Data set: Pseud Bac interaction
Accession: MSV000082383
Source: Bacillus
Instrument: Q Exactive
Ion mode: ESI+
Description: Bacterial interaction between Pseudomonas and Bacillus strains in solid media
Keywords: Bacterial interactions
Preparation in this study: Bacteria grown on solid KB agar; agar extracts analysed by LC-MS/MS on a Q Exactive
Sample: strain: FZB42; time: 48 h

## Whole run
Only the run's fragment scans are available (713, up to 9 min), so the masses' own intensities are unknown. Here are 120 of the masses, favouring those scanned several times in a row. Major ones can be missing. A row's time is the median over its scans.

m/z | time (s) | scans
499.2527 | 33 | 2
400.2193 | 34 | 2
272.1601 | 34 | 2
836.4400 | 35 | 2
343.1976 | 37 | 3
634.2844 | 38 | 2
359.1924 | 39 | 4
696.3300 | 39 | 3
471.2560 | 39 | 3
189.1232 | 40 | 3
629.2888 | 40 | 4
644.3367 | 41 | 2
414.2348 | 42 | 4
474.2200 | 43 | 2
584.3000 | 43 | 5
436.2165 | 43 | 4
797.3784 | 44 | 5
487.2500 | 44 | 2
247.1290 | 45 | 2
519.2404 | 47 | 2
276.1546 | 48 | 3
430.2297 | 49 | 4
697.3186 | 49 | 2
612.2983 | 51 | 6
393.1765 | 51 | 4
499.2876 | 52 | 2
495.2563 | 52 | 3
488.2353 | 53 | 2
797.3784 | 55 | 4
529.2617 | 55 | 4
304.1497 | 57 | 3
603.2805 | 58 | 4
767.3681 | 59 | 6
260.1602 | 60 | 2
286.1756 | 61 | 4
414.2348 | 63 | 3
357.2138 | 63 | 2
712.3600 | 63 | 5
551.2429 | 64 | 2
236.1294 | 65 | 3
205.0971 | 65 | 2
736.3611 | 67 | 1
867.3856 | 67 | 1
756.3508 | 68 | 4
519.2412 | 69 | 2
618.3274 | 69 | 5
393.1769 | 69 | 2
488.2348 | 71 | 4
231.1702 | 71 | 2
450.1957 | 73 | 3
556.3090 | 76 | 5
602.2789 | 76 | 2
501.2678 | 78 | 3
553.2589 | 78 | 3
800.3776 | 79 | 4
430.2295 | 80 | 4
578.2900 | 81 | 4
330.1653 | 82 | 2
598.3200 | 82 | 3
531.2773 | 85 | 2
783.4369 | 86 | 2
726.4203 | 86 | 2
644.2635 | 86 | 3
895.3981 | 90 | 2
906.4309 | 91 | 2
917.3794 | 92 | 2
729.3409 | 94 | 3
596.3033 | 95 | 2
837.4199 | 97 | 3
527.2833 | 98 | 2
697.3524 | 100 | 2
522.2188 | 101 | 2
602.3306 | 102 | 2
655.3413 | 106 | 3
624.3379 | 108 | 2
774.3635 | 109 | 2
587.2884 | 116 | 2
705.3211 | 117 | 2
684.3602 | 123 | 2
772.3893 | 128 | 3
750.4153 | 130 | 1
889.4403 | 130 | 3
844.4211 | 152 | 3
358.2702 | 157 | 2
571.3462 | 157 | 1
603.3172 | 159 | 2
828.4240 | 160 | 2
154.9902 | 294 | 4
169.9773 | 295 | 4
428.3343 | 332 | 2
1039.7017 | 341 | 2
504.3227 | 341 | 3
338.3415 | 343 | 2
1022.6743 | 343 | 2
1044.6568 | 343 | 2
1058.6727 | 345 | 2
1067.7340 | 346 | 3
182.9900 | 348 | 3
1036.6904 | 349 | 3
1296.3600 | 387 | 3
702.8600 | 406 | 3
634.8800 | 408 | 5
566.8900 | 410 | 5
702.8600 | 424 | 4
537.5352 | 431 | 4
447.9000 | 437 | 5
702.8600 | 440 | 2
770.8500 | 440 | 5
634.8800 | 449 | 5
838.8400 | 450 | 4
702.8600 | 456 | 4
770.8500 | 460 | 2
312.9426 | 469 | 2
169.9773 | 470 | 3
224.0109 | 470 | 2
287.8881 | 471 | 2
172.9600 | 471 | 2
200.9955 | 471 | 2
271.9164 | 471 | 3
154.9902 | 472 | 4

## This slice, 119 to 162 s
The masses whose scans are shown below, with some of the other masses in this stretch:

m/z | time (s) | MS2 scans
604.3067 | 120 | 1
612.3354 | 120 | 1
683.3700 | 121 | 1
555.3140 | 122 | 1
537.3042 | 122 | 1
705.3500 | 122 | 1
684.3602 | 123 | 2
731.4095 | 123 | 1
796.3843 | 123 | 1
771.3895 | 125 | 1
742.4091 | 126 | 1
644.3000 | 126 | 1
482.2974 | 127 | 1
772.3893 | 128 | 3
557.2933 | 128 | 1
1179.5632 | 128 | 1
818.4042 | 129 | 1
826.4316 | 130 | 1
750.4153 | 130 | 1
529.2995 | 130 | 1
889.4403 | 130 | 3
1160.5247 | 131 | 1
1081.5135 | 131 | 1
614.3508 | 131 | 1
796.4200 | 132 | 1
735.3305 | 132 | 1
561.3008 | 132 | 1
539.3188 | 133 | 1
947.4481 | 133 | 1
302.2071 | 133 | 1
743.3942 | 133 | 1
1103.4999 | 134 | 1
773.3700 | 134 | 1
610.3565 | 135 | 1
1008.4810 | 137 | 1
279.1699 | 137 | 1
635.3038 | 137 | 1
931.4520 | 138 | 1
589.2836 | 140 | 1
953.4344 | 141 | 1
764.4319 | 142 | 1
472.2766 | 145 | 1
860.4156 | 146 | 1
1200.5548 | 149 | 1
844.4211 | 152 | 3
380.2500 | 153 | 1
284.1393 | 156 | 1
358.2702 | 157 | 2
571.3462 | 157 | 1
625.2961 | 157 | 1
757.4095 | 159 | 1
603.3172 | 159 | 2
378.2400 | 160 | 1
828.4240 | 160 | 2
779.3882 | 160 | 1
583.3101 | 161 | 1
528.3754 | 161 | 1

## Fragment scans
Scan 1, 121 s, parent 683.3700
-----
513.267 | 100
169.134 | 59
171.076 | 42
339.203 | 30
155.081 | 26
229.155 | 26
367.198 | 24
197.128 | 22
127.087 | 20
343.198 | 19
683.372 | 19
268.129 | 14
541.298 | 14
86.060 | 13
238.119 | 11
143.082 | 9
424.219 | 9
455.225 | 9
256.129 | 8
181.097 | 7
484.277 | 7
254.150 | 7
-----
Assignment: Tentative composition C30H51N8O10+.
Fragment ions:
- 86.060 = C4H8NO+
- 127.087 = C6H11N2O+
- 143.082 = C6H11N2O2+
- 155.081 = C7H11N2O2+
- 169.134 = C9H17N2O+
- 171.076 = C7H11N2O3+
- 181.097 = C9H13N2O2+
- 197.128 = C10H17N2O2+
- 229.155 = C11H21N2O3+
- 238.119 = C11H16N3O3+
- 254.150 = C12H20N3O3+
- 256.129 = C11H18N3O4+
- 268.129 = C12H18N3O4+
- 339.203 = C16H27N4O4+
- 455.225 = C19H31N6O7+
- 484.277 = C22H38N5O7+
- 513.267 = C22H37N6O8+
- 541.298 = C24H41N6O8+
- 683.372 = C30H51N8O10+ (precursor)

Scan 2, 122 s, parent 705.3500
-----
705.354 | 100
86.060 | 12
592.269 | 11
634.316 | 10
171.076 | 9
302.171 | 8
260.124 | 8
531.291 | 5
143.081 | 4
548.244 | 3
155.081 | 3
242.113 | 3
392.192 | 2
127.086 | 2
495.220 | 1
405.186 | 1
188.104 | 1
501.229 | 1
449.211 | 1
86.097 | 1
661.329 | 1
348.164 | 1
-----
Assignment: By mass alone: 171.076 C7H11N2O3+, 143.081 C6H11N2O2+, 127.086 C6H11N2O+, 86.097 C5H12N+, 86.060 C4H8NO+.

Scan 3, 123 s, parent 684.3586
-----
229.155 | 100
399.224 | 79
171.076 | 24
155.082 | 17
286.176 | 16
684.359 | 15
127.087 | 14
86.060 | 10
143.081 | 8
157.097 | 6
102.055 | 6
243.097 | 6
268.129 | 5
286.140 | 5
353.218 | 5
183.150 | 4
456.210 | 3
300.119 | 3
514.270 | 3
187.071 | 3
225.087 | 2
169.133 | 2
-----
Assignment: By mass alone: 171.076 C7H11N2O3+, 157.097 C7H13N2O2+, 155.082 C7H11N2O2+, 143.081 C6H11N2O2+, 127.087 C6H11N2O+, 102.055 C4H8NO2+, 86.060 C4H8NO+.

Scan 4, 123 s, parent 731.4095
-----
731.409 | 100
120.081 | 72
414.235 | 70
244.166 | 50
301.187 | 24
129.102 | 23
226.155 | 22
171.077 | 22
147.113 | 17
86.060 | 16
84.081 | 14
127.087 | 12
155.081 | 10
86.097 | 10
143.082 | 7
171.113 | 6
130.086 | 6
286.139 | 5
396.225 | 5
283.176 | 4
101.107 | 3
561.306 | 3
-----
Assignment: Likely formula C35H54N8O9 ([M+H]+, ion C35H55N8O9+).
Fragment ions:
- 84.081 = C5H10N+
- 86.060 = C4H8NO+
- 86.097 = C5H12N+
- 101.107 = C5H13N2+
- 120.081 = C8H10N+
- 127.087 = C6H11N2O+
- 129.102 = C6H13N2O+
- 130.086 = C6H12NO2+
- 143.082 = C6H11N2O2+
- 147.113 = C6H15N2O2+
- 155.081 = C7H11N2O2+
- 171.077 = C7H11N2O3+
- 171.113 = C8H15N2O2+
- 226.155 = C11H20N3O2+
- 244.166 = C11H22N3O3+
- 286.139 = C12H20N3O5+
- 301.187 = C13H25N4O4+
- 396.225 = C18H30N5O5+
- 414.235 = C18H32N5O6+
- 731.409 = C35H55N8O9+ (precursor)

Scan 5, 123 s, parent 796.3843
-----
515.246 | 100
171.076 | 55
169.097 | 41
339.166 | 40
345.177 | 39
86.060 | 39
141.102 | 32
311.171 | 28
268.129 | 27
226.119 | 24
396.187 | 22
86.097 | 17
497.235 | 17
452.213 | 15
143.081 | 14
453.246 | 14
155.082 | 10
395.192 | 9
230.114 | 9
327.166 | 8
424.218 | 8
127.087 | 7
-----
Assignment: Tentative composition C34H54N9O13+.
Fragment ions:
- 86.060 = C4H8NO+
- 86.097 = C5H12N+
- 127.087 = C6H11N2O+
- 141.102 = C7H13N2O+
- 143.081 = C6H11N2O2+
- 155.082 = C7H11N2O2+
- 169.097 = C8H13N2O2+
- 171.076 = C7H11N2O3+
- 226.119 = C10H16N3O3+
- 230.114 = C9H16N3O4+
- 268.129 = C12H18N3O4+
- 345.177 = C14H25N4O6+

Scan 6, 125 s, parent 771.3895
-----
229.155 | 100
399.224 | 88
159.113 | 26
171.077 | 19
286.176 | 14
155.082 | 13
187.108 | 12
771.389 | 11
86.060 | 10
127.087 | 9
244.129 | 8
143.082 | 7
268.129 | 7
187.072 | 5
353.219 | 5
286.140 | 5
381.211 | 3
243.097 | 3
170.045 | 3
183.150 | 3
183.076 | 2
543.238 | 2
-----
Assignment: Tentative composition C33H55N8O13+.
Fragment ions:
- 86.060 = C4H8NO+
- 127.087 = C6H11N2O+
- 143.082 = C6H11N2O2+
- 155.082 = C7H11N2O2+
- 159.113 = C7H15N2O2+
- 171.077 = C7H11N2O3+
- 187.072 = C7H11N2O4+
- 187.108 = C8H15N2O3+
- 229.155 = C11H21N2O3+
- 244.129 = C10H18N3O4+
- 268.129 = C12H18N3O4+
- 286.140 = C12H20N3O5+
- 286.176 = C13H24N3O4+
- 771.389 = C33H55N8O13+ (precursor)

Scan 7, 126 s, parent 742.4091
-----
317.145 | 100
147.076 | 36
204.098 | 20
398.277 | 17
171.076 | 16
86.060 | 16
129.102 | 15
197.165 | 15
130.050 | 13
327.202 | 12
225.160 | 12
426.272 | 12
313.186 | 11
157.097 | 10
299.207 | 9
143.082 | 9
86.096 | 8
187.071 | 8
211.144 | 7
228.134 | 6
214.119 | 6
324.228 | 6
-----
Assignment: Tentative composition C32H56N9O11+.
Fragment ions:
- 86.060 = C4H8NO+
- 86.096 = C5H12N+
- 129.102 = C6H13N2O+
- 130.050 = C5H8NO3+
- 143.082 = C6H11N2O2+
- 147.076 = C5H11N2O3+
- 157.097 = C7H13N2O2+
- 171.076 = C7H11N2O3+
- 187.071 = C7H11N2O4+
- 197.165 = C11H21N2O+
- 204.098 = C7H14N3O4+
- 211.144 = C11H19N2O2+
- 214.119 = C9H16N3O3+
- 225.160 = C12H21N2O2+
- 228.134 = C10H18N3O3+
- 299.207 = C14H27N4O3+
- 324.228 = C17H30N3O3+

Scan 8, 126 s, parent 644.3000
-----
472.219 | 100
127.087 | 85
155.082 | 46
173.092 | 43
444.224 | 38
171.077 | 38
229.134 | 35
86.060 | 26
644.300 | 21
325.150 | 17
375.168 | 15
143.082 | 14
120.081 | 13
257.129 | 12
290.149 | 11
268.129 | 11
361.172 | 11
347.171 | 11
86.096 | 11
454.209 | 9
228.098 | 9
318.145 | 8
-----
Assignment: By mass alone: 173.092 C7H13N2O3+, 171.077 C7H11N2O3+, 155.082 C7H11N2O2+, 143.082 C6H11N2O2+, 127.087 C6H11N2O+, 120.081 C8H10N+, 86.096 C5H12N+, 86.060 C4H8NO+. Ranked ion formulas (unconfirmed): C33H46N3O8S+ 0.14.

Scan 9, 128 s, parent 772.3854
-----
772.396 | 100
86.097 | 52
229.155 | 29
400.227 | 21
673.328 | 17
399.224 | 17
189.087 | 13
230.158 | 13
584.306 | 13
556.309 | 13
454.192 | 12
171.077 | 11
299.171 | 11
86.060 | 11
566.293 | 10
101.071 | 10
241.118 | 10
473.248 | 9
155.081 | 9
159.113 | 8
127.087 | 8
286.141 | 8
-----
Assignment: By mass alone: 171.077 C7H11N2O3+, 159.113 C7H15N2O2+, 155.081 C7H11N2O2+, 127.087 C6H11N2O+, 101.071 C4H9N2O+, 86.097 C5H12N+, 86.060 C4H8NO+. Commonly read as 86.097 (leucine or isoleucine immonium), though other structures fit.

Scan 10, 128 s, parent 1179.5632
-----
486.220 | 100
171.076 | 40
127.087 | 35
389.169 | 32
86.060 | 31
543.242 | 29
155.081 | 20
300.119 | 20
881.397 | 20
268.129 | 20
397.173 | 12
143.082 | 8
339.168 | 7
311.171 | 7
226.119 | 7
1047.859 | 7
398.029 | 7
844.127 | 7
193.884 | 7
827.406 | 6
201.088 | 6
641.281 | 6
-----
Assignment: By mass alone: 171.076 C7H11N2O3+, 155.081 C7H11N2O2+, 143.082 C6H11N2O2+, 127.087 C6H11N2O+, 86.060 C4H8NO+.

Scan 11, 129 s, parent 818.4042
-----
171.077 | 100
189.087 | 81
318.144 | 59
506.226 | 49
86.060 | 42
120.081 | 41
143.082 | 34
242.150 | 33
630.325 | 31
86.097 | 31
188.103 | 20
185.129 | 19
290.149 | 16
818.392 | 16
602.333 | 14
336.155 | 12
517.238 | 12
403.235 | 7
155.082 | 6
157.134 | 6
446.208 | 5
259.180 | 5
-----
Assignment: Likely formula C35H57N9O12 ([M+Na]+, ion C35H57N9NaO12+). This ion alone may not settle the call.
Fragment ions:
- 86.060 = C4H8NO+
- 86.097 = C5H12N+
- 120.081 = C8H10N+
- 143.082 = C6H11N2O2+
- 155.082 = C7H11N2O2+
- 157.134 = C8H17N2O+
- 171.077 = C7H11N2O3+
- 185.129 = C9H17N2O2+
- 188.103 = C7H14N3O3+
- 189.087 = C7H13N2O4+
- 242.150 = C11H20N3O3+
- 259.180 = C16H23N2O+
- 290.149 = C15H20N3O3+

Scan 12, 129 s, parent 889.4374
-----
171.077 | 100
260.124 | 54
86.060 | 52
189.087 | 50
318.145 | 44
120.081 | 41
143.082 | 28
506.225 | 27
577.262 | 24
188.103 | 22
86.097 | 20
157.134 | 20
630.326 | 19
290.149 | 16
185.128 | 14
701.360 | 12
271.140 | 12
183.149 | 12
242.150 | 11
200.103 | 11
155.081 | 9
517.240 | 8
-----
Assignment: Tentative composition C40H61N10O13+.
Fragment ions:
- 86.060 = C4H8NO+
- 86.097 = C5H12N+
- 120.081 = C8H10N+
- 143.082 = C6H11N2O2+
- 155.081 = C7H11N2O2+
- 157.134 = C8H17N2O+
- 171.077 = C7H11N2O3+
- 183.149 = C10H19N2O+
- 185.128 = C9H17N2O2+
- 188.103 = C7H14N3O3+
- 189.087 = C7H13N2O4+
- 200.103 = C8H14N3O3+
- 242.150 = C11H20N3O3+
- 260.124 = C10H18N3O5+
- 271.140 = C11H19N4O4+
- 318.145 = C16H20N3O4+

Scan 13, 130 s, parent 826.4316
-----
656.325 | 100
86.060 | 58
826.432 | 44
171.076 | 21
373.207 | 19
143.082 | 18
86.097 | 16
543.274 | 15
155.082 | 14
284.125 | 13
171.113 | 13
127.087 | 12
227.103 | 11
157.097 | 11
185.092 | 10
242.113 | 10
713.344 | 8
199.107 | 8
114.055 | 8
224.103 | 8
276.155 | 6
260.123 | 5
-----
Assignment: Likely formula C36H59N9O13 ([M+H]+, ion C36H60N9O13+).
Fragment ions:
- 86.060 = C4H8NO+
- 86.097 = C5H12N+
- 114.055 = C5H8NO2+
- 127.087 = C6H11N2O+
- 143.082 = C6H11N2O2+
- 155.082 = C7H11N2O2+
- 157.097 = C7H13N2O2+
- 171.076 = C7H11N2O3+
- 171.113 = C8H15N2O2+
- 185.092 = C8H13N2O3+
- 224.103 = C10H14N3O3+
- 242.113 = C10H16N3O4+
- 276.155 = C11H22N3O5+
- 656.325 = C28H46N7O11+
- 713.344 = C30H49N8O12+
- 826.432 = C36H60N9O13+ (precursor)

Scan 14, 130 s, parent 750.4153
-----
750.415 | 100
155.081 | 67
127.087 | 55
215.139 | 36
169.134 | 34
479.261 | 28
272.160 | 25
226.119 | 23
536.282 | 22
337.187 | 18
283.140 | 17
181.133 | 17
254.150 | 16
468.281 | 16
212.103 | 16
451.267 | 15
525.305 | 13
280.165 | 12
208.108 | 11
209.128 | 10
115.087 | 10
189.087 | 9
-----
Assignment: Likely formula C34H55N9O10 ([M+H]+, ion C34H56N9O10+).
Fragment ions:
- 115.087 = C5H11N2O+
- 127.087 = C6H11N2O+
- 155.081 = C7H11N2O2+
- 169.134 = C9H17N2O+
- 181.133 = C10H17N2O+
- 189.087 = C7H13N2O4+
- 208.108 = C10H14N3O2+
- 209.128 = C11H17N2O2+
- 212.103 = C9H14N3O3+
- 215.139 = C10H19N2O3+
- 226.119 = C10H16N3O3+
- 254.150 = C12H20N3O3+
- 272.160 = C12H22N3O4+
- 283.140 = C12H19N4O4+
- 536.282 = C24H38N7O7+
- 750.415 = C34H56N9O10+ (precursor)
Candidates for C34H55N9O10 [M+H]+, with the chance of each:
- CC(NC(=O)C1CCCN1C(=O)CN)C(=O)NCC(=O)N1CCCC1C(=O)NC(C(=O)NCC(=O)N1CCCC1C(=O)NC(C(=O)O)C(C)C)C(C)C (in silico): 0.21
- not listed: 0.79

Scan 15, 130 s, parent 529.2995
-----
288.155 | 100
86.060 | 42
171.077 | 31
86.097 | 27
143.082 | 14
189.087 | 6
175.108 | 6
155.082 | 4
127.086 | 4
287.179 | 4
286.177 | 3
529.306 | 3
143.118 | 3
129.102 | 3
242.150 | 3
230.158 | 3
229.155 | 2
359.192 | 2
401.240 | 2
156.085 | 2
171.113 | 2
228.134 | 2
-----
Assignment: Tentative composition C23H41N6O8+.
Fragment ions:
- 86.060 = C4H8NO+
- 86.097 = C5H12N+
- 143.082 = C6H11N2O2+
- 171.077 = C7H11N2O3+
- 175.108 = C7H15N2O3+
- 189.087 = C7H13N2O4+
- 288.155 = C12H22N3O5+

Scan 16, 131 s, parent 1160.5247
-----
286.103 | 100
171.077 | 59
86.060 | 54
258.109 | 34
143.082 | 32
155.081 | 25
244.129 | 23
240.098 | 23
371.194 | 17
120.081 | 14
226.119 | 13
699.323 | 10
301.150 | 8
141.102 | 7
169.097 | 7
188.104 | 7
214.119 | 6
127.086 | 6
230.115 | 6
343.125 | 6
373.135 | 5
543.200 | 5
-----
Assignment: By mass alone: 171.077 C7H11N2O3+, 169.097 C8H13N2O2+, 155.081 C7H11N2O2+, 143.082 C6H11N2O2+, 141.102 C7H13N2O+, 127.086 C6H11N2O+, 120.081 C8H10N+, 86.060 C4H8NO+.

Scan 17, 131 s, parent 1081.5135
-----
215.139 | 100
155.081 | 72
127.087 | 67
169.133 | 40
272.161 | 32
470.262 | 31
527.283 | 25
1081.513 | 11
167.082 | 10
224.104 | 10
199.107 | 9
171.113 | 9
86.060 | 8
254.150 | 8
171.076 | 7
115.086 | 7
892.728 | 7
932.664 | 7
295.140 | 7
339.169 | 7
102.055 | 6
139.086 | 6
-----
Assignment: By mass alone: 171.113 C8H15N2O2+, 171.076 C7H11N2O3+, 167.082 C8H11N2O2+, 155.081 C7H11N2O2+, 127.087 C6H11N2O+, 115.086 C5H11N2O+, 102.055 C4H8NO2+, 86.060 C4H8NO+.

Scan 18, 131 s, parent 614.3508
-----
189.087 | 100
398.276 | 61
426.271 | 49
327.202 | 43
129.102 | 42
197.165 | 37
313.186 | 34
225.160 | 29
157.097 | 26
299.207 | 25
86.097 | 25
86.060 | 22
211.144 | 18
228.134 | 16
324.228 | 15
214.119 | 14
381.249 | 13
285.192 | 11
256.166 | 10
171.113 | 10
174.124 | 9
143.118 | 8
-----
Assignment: Likely formula C27H47N7O9 ([M+H]+, ion C27H48N7O9+).
Fragment ions:
- 86.060 = C4H8NO+
- 86.097 = C5H12N+
- 129.102 = C6H13N2O+
- 143.118 = C7H15N2O+
- 157.097 = C7H13N2O2+
- 171.113 = C8H15N2O2+
- 174.124 = C7H16N3O2+
- 189.087 = C7H13N2O4+
- 197.165 = C11H21N2O+
- 211.144 = C11H19N2O2+
- 214.119 = C9H16N3O3+
- 225.160 = C12H21N2O2+
- 228.134 = C10H18N3O3+
- 256.166 = C12H22N3O3+
- 285.192 = C13H25N4O3+
- 299.207 = C14H27N4O3+
- 324.228 = C17H30N3O3+

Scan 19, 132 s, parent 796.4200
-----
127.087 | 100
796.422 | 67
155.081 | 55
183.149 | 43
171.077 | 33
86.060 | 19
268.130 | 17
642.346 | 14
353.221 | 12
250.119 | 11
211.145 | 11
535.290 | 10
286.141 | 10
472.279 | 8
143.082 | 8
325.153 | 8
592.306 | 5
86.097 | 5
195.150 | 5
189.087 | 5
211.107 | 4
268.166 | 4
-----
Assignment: Appears at about the same time as scan 11, and together they fit one molecule, C35H57N9O12, as [M+Na]+ there and [M+H]+ here. That would make the ion C35H58N9O12+.
Fragment ions:
- 86.060 = C4H8NO+
- 86.097 = C5H12N+
- 127.087 = C6H11N2O+
- 143.082 = C6H11N2O2+
- 155.081 = C7H11N2O2+
- 171.077 = C7H11N2O3+
- 183.149 = C10H19N2O+
- 189.087 = C7H13N2O4+
- 195.150 = C11H19N2O+
- 211.145 = C11H19N2O2+
- 250.119 = C12H16N3O3+
- 268.130 = C13H14N7+
- 325.153 = C15H17N8O+
- 353.221 = C18H25N8+
- 642.346 = C28H48N7O10+
- 796.422 = C35H58N9O12+ (precursor)

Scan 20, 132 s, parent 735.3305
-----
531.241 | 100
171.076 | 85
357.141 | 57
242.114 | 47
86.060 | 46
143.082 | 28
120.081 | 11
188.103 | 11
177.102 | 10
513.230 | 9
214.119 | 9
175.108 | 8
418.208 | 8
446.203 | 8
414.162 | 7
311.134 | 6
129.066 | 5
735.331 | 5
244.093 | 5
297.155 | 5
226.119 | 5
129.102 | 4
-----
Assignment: Likely formula C32H46N8O12 ([M+H]+, ion C32H47N8O12+).
Fragment ions:
- 86.060 = C4H8NO+
- 120.081 = C8H10N+
- 129.066 = C5H9N2O2+
- 129.102 = C6H13N2O+
- 143.082 = C6H11N2O2+
- 171.076 = C7H11N2O3+
- 175.108 = C7H15N2O3+
- 177.102 = C10H13N2O+
- 188.103 = C7H14N3O3+
- 214.119 = C9H16N3O3+
- 226.119 = C10H16N3O3+
- 242.114 = C10H16N3O4+
- 244.093 = C9H14N3O5+
- 513.230 = C21H33N6O9+
- 531.241 = C21H35N6O10+
- 735.331 = C32H47N8O12+ (precursor)
Candidates for C32H46N8O12 [M+H]+, with the chance of each:
- CC(NC(=O)CNC(=O)C1CC(O)CN1C(=O)C(Cc1ccccc1)NC(=O)CN)C(=O)NC(CC(=O)O)C(=O)NCC(=O)NC(C(=O)O)C(C)C (in silico): 0.14
- not listed: 0.86

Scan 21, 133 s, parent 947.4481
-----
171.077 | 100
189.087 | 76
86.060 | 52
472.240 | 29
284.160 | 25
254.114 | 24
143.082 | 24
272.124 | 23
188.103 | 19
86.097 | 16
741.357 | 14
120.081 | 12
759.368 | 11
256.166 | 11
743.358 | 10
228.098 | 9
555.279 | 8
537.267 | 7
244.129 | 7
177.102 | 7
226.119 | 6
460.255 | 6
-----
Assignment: Tentatively CC(C)CC(NC(=O)CNC(=O)C1CC(O)CN1C(=O)C(NC(=O)CNC(=O)C1CC(O)CN1C(=O)C(Cc1ccccc1)NC(=O)CN)C(C)O)C(=O)N1CC(O)CC1C(=O)NCC(=O)O or a related isomer (C42H62N10O15, [M+H]+). Class: Carboxylic acids and derivatives.
Fragment ions:
- 86.060 = C4H8NO+
- 86.097 = C5H12N+
- 120.081 = C8H10N+
- 143.082 = C6H11N2O2+
- 171.077 = C7H11N2O3+
- 177.102 = C10H13N2O+
- 188.103 = C7H14N3O3+
- 189.087 = C7H13N2O4+
- 226.119 = C10H16N3O3+
- 228.098 = C9H14N3O4+
- 244.129 = C10H18N3O4+
- 254.114 = C11H16N3O4+
- 256.166 = C12H22N3O3+
- 272.124 = C11H18N3O5+
- 284.160 = C13H22N3O4+

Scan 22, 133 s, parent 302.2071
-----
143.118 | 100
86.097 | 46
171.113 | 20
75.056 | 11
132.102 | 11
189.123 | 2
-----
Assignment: Likely formula C14H27N3O4 ([M+H]+, ion C14H28N3O4+).
Fragment ions:
- 75.056 = C2H7N2O+
- 86.097 = C5H12N+
- 132.102 = C6H14NO2+
- 143.118 = C7H15N2O+
- 171.113 = C8H15N2O2+
Candidates for C14H27N3O4 [M+H]+, with the chance of each:
- Gly-Ile-Ile, CCC(C)C(NC(=O)C(NC(=O)CN)C(C)CC)C(=O)O: 0.17
- Gly-Leu-Ile, CCC(C)C(NC(=O)C(CC(C)C)NC(=O)CN)C(=O)O: 0.05
- Gly-Ile-Leu, CCC(C)C(NC(=O)CN)C(=O)NC(CC(C)C)C(=O)O: 0.04
- not listed: 0.74

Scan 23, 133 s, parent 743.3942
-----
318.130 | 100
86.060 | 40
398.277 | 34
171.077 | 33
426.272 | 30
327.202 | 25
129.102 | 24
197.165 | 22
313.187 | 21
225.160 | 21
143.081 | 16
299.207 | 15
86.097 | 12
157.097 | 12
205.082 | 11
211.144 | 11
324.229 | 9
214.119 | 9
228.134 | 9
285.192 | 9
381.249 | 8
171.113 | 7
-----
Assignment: Tentative composition C32H55N8O12+.
Fragment ions:
- 86.060 = C4H8NO+
- 86.097 = C5H12N+
- 129.102 = C6H13N2O+
- 143.081 = C6H11N2O2+
- 157.097 = C7H13N2O2+
- 171.077 = C7H11N2O3+
- 171.113 = C8H15N2O2+
- 197.165 = C11H21N2O+
- 205.082 = C7H13N2O5+
- 211.144 = C11H19N2O2+
- 214.119 = C9H16N3O3+
- 225.160 = C12H21N2O2+
- 228.134 = C10H18N3O3+
- 285.192 = C13H25N4O3+
- 299.207 = C14H27N4O3+
- 318.130 = C12H20N3O7+
- 324.229 = C17H30N3O3+
- 398.277 = C19H36N5O4+
- 426.272 = C20H36N5O5+

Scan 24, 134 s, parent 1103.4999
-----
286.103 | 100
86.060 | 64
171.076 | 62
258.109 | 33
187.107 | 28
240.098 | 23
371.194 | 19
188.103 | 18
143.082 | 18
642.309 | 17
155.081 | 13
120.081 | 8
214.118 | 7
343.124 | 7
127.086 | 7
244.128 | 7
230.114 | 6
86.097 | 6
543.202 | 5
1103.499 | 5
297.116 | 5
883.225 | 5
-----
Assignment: By mass alone: 171.076 C7H11N2O3+, 155.081 C7H11N2O2+, 143.082 C6H11N2O2+, 127.086 C6H11N2O+, 120.081 C8H10N+, 86.097 C5H12N+, 86.060 C4H8NO+.

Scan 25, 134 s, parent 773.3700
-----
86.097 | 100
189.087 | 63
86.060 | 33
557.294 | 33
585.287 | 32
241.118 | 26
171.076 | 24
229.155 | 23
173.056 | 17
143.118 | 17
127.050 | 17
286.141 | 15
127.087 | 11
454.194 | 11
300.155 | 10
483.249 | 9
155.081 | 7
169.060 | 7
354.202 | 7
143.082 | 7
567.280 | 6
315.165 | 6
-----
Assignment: By mass alone: 173.056 C6H9N2O4+, 171.076 C7H11N2O3+, 169.060 C7H9N2O3+, 155.081 C7H11N2O2+, 143.118 C7H15N2O+, 143.082 C6H11N2O2+, 127.087 C6H11N2O+, 127.050 C5H7N2O2+, 86.097 C5H12N+, 86.060 C4H8NO+. Commonly read as 86.097 (leucine or isoleucine immonium), though other structures fit.

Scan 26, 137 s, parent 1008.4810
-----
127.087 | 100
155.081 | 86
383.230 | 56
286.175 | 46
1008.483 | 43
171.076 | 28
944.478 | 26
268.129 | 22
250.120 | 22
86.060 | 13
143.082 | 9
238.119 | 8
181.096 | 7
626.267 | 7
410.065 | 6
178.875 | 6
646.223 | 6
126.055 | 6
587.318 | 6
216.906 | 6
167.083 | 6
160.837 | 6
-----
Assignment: By mass alone: 171.076 C7H11N2O3+, 155.081 C7H11N2O2+, 127.087 C6H11N2O+, 126.055 C6H8NO2+, 86.060 C4H8NO+.

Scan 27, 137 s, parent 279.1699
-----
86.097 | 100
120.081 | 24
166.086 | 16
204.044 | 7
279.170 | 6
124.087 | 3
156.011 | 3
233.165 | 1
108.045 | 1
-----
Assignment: Tentatively H-Leu-Phe-OH, CC(C)CC(N)C(=O)NC(Cc1ccccc1)C(=O)O or a related isomer (C15H22N2O3, [M+H]+). Class: Carboxylic acids and derivatives.
Fragment ions:
- 86.097 = C5H12N+
- 120.081 = C8H10N+
- 166.086 = C9H12NO2+
- 279.170 = C15H23N2O3+ (precursor)

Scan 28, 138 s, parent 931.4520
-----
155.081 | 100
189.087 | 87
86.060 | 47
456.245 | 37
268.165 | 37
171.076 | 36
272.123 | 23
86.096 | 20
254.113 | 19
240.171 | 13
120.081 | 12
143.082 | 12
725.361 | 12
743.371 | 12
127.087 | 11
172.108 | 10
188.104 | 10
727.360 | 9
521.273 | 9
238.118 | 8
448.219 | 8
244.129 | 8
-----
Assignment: By mass alone: 172.108 C7H14N3O2+, 171.076 C7H11N2O3+, 155.081 C7H11N2O2+, 143.082 C6H11N2O2+, 127.087 C6H11N2O+, 120.081 C8H10N+, 86.096 C5H12N+, 86.060 C4H8NO+. Commonly read as 86.096 (leucine or isoleucine immonium), though other structures fit.

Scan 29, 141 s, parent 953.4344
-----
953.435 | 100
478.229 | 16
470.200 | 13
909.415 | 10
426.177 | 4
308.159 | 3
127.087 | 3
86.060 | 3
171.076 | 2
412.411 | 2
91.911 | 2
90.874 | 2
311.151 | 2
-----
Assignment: By mass alone: 171.076 C7H11N2O3+, 127.087 C6H11N2O+, 86.060 C4H8NO+.

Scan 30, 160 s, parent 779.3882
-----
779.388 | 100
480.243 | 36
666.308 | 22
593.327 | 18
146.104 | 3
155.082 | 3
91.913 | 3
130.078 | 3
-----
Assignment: Tentative composition C33H56N8NaO12+. This ion alone may not settle the call.
Fragment ions:
- 155.082 = C7H11N2O2+
- 779.388 = C33H56N8NaO12+ (precursor)

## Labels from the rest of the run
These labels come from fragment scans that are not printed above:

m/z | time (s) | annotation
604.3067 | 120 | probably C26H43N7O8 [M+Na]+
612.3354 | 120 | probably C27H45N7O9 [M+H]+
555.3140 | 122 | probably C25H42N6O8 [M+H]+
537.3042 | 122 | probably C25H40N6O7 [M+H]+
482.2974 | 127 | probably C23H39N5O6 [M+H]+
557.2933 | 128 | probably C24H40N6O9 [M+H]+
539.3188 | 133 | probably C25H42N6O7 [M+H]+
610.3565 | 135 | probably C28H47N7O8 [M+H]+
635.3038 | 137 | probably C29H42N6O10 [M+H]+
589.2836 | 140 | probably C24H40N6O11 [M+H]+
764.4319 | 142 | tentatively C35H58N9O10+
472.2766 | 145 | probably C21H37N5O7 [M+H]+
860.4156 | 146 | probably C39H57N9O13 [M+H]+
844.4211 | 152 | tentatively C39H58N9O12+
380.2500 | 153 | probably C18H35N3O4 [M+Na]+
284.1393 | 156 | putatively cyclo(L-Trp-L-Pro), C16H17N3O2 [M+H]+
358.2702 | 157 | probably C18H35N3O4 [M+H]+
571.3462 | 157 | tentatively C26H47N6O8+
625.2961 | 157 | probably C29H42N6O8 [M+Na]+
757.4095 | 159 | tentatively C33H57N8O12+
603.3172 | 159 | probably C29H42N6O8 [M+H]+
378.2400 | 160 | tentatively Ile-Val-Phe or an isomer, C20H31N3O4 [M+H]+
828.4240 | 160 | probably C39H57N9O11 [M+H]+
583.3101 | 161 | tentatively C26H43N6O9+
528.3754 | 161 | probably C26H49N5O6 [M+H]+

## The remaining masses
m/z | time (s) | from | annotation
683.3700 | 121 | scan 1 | tentatively C30H51N8O10+
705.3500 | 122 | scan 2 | unknown
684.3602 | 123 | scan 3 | unknown
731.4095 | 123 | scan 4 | probably C35H54N8O9 [M+H]+
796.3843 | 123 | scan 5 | tentatively C34H54N9O13+
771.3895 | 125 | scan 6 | tentatively C33H55N8O13+
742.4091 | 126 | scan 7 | tentatively C32H56N9O11+
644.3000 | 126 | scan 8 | unknown
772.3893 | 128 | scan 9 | unknown
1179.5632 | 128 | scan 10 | unknown
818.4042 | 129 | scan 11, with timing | probably [M+Na]+ of the molecule that gives 796.4200 (C35H57N9O12)
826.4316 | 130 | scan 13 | probably C36H59N9O13 [M+H]+
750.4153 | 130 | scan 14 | probably C34H55N9O10 [M+H]+
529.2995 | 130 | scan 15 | tentatively C23H41N6O8+
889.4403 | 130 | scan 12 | tentatively C40H61N10O13+
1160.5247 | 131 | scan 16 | unknown
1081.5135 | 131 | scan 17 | unknown
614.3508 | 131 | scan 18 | probably C27H47N7O9 [M+H]+
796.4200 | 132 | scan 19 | probably C35H57N9O12 [M+H]+
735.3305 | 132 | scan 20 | probably C32H46N8O12 [M+H]+
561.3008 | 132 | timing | probably [M+Na]+ of the molecule that gives 539.3188 (C25H42N6O7)
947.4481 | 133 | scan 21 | tentatively CC(C)CC(NC(=O)CNC(=O)C1CC(O)CN1C(=O)C(NC(=O)CNC(=O)C1CC(O)CN1C(=O)C(Cc1ccccc1)NC(=O)CN)C(C)O)C(=O)N1CC(O)CC1C(=O)NCC(=O)O or an isomer, C42H62N10O15 [M+H]+
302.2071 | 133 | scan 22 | probably C14H27N3O4 [M+H]+
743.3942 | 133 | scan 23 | tentatively C32H55N8O12+
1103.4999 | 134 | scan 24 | unknown
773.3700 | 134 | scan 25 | unknown
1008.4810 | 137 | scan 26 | unknown
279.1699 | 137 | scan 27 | tentatively H-Leu-Phe-OH or an isomer, C15H22N2O3 [M+H]+
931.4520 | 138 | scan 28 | unknown
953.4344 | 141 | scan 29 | unknown
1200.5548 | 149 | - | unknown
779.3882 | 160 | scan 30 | tentatively C33H56N8NaO12+

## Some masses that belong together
- At 132 s, 2 masses probably come from one molecule, C35H57N9O12: 796.4200 [M+H]+ and 818.4042 [M+Na]+.
- At 133 s, 2 masses probably come from one molecule, C25H42N6O7: 539.3188 [M+H]+ and 561.3008 [M+Na]+.